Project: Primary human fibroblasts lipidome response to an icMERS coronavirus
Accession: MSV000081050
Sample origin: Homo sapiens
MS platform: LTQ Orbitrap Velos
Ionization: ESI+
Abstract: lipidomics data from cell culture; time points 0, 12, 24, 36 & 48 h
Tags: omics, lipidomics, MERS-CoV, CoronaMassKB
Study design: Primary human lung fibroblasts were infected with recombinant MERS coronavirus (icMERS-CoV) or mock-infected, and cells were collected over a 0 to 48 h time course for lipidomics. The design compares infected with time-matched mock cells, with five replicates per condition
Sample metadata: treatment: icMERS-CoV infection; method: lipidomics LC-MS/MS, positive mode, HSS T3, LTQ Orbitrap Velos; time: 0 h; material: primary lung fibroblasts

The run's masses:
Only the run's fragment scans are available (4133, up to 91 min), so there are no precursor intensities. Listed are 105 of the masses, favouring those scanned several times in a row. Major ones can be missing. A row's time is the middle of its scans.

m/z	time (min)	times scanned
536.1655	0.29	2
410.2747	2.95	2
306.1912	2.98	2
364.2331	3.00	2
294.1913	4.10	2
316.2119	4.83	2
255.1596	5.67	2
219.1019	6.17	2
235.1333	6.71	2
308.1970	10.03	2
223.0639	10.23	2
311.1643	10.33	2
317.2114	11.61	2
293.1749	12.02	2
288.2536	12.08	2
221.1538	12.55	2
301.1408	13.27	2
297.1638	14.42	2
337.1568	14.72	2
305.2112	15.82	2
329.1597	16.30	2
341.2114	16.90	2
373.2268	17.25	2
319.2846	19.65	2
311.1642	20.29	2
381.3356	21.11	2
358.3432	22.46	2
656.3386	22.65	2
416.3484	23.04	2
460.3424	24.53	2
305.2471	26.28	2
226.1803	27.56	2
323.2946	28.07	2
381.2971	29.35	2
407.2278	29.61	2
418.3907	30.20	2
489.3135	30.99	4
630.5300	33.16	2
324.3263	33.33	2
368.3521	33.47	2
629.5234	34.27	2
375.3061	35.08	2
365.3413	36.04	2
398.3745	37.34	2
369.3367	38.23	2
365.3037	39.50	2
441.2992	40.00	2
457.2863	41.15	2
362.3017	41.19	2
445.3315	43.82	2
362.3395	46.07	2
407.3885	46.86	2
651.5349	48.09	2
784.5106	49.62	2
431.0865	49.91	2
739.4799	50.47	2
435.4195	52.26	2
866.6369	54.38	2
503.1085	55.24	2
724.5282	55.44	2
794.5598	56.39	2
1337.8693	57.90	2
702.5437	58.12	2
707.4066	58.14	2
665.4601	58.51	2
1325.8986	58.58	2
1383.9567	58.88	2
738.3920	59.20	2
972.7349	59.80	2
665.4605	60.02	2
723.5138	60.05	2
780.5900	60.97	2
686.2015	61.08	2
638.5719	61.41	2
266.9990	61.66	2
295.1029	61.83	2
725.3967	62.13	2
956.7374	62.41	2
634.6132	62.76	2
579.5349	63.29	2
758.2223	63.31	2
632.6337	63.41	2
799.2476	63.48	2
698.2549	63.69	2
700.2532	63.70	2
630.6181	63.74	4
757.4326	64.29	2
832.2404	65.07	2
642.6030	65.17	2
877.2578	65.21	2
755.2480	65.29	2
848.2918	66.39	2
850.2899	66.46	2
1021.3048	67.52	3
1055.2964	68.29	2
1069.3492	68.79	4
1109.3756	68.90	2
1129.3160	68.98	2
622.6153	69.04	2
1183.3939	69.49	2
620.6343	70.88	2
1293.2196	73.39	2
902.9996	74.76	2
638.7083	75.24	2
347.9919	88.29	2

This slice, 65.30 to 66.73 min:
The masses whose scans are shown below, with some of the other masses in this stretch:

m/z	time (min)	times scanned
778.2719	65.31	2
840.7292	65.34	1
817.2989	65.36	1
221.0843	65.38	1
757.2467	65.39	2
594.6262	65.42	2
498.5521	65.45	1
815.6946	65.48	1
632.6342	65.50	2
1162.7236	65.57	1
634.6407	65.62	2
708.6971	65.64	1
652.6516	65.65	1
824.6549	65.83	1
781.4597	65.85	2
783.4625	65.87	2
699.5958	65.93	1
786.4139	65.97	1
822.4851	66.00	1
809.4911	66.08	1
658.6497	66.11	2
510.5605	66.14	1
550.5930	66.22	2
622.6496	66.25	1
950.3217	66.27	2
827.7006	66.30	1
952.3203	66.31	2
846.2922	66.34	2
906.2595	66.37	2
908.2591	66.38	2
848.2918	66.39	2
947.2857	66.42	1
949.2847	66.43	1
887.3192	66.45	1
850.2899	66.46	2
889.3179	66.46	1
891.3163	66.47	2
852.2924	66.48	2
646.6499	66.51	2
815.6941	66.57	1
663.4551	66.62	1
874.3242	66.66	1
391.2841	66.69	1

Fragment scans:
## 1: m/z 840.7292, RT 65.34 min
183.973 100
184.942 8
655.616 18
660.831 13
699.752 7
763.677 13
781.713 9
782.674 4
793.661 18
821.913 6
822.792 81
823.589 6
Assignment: Best ion formula, uncertain: C50H98NO8+. Much of the strong signal is not assigned to this ion.

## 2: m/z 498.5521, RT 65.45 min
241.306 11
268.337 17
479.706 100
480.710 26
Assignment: Reads as inorganic or metal-containing ion. Confidence 0.65.

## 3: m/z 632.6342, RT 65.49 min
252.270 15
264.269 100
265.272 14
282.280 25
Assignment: Cer 18:1;O2/24:0, C42H83NO3, [M+H-H2O]+; ceramide by its class-specific fragments. Double-bond positions are not determined.
Fragment ions: 282.280 C18H36NO+ | 264.269 C18H34N+ | 252.270 C17H34N+

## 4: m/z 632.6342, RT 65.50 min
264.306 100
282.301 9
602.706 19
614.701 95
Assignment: Reads as inorganic or metal-containing ion. Confidence 0.80.

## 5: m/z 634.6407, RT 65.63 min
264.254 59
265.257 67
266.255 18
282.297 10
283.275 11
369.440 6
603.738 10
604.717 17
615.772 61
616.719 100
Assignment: Best ion formula, uncertain: C42H82NO2+. The selected precursor is its M+2 isotope peak.

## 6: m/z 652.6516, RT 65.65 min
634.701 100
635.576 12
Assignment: Reads as inorganic or metal-containing ion. Confidence 0.65.

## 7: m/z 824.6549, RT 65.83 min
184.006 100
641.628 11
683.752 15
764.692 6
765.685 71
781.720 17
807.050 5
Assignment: A weak lead: PC 40:2, C48H92NO8P, [M+H-H2O]+.

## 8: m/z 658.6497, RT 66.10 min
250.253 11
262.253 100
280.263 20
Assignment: Ion formula C44H84NO2+; adduct and structure open. Confidence 0.99.
Fragment ions: 280.263 C18H34NO+ | 262.253 C18H32N+ | 250.253 C17H32N+

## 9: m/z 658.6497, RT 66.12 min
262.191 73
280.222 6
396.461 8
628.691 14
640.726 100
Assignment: Ion formula C44H84NO2+; adduct and structure open. A better scan would help confirm this. Much of the strong signal is not assigned to this ion.

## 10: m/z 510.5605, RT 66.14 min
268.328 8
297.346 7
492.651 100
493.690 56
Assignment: Ion formula C34H72NO+; adduct and structure open. A better scan would help confirm this.

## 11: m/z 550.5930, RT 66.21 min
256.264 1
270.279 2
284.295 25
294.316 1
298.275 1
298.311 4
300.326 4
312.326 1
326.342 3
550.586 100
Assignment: Formula candidates: C37H76NO+ 0.90. The first would be C37H75NO as [M+H]+. If C37H76NO+: fragments: 326.342 C21H44NO+, 312.326 C20H42NO+, 300.326 C19H42NO+, 298.311 C19H40NO+, 294.316 C20H40N+, 284.295 C18H38NO+, 270.279 C17H36NO+, 256.264 C16H34NO+. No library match.

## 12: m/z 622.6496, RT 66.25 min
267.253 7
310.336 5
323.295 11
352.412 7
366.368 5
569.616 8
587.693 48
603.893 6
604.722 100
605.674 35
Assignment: Ion formula C41H84NO2+; adduct and structure open. A better scan would help confirm this.

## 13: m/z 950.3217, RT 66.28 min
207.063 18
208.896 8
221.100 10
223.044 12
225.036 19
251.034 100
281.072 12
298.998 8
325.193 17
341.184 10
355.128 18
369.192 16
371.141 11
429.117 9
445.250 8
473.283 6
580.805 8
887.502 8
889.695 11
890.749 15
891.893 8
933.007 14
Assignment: Reads as siloxane background ion. A better scan would help confirm this. Confidence 0.93.

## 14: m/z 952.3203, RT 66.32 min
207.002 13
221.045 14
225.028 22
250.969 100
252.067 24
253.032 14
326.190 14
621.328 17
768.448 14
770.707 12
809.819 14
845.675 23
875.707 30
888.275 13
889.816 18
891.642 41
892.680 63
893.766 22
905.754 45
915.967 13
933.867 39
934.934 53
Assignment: Reads as siloxane background ion. A better scan would help confirm this. Confidence 0.93.

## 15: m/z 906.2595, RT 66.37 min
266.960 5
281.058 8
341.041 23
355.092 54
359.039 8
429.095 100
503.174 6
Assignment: Reads as siloxane background ion. A better scan would help confirm this. Confidence 0.93.

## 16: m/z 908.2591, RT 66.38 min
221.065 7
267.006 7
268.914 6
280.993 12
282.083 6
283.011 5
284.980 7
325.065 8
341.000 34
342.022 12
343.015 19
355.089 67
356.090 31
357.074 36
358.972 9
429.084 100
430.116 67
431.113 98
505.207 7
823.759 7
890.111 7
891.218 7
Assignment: Reads as siloxane background ion. A better scan would help confirm this. Confidence 0.93.

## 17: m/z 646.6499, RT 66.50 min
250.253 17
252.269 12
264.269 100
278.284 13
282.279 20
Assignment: ceramide; Cer 18:1;O2/25:0; C43H85NO3; [M+H-H2O]+.
Fragment ions: 282.279 C18H36NO+ | 278.284 C19H36N+ | 264.269 C18H34N+ | 252.269 C17H34N+ | 250.253 C17H32N+

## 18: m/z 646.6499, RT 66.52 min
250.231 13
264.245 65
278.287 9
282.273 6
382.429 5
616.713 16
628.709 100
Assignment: Ion formula C43H84NO2+; adduct and structure open. A better scan would help confirm this. Much of the strong signal is not assigned to this ion.

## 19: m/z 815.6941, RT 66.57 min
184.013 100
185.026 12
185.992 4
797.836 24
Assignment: A weak lead: SM 42:1;O2, C47H95N2O6P, [M+H]+. Confidence 0.61.

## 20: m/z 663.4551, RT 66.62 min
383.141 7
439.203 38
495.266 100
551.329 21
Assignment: C42H63O4P, seen as [M+H]+. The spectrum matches Tris(2,4-di-tert-butylphenyl)phosphate, P(=O)(Oc1ccc(C(C)(C)C)cc1C(C)(C)C)(Oc1ccc(C(C)(C)C)cc1C(C)(C)C)Oc1ccc(C(C)(C)C)cc1C(C)(C)C (MSI level 2).
Fragment ions: 551.329 C34H48O4P+ loss of C8H16 | 495.266 C30H40O4P+ loss of C12H24 | 439.203 C26H32O4P+ | 383.141 C22H24O4P+

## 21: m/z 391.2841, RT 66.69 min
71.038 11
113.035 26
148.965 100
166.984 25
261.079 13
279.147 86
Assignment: Best ion formula, uncertain: C24H39O4+. A better scan would help confirm this. Much of the strong signal is not assigned to this ion.

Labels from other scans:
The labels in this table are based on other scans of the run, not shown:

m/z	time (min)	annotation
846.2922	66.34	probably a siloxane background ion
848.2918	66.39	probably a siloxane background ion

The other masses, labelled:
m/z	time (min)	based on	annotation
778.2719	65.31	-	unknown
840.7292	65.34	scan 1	tentatively C50H98NO8+ (the spectrum may be mixed)
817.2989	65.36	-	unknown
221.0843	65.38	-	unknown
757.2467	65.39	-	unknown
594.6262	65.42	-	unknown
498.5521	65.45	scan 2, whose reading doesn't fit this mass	unknown
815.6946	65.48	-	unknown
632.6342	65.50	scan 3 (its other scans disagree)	Cer 18:1;O2/24:0, C42H83NO3 [M+H-H2O]+
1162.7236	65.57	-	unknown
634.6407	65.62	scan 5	perhaps an isotope peak of C42H82NO2+
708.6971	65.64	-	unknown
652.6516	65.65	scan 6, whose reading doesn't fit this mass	unknown
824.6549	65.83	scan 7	tentatively PC 40:2, C48H92NO8P [M+H-H2O]+
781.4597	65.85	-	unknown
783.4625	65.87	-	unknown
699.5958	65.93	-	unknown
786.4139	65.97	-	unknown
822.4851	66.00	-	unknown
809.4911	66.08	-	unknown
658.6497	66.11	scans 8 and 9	C44H84NO2+
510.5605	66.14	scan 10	probably C34H72NO+
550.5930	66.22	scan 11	unknown
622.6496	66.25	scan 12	probably C41H84NO2+
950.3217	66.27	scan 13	probably a siloxane background ion
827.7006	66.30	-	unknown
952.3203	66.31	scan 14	probably a siloxane background ion
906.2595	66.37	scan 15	probably a siloxane background ion
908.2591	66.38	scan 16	probably a siloxane background ion
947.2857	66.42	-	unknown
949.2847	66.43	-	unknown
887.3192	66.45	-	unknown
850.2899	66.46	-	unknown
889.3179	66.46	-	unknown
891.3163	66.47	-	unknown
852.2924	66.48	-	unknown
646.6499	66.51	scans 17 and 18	Cer 18:1;O2/25:0, C43H85NO3 [M+H-H2O]+
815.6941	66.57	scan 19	tentatively SM 42:1;O2, C47H95N2O6P [M+H]+
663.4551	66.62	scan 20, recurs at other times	putatively Tris(2,4-di-tert-butylphenyl)phosphate, C42H63O4P [M+H]+, usually a lab contaminant (perhaps background, or a peak's tail)
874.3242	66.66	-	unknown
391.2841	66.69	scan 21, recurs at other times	tentatively C24H39O4+ (the spectrum may be mixed) (perhaps background, or a peak's tail)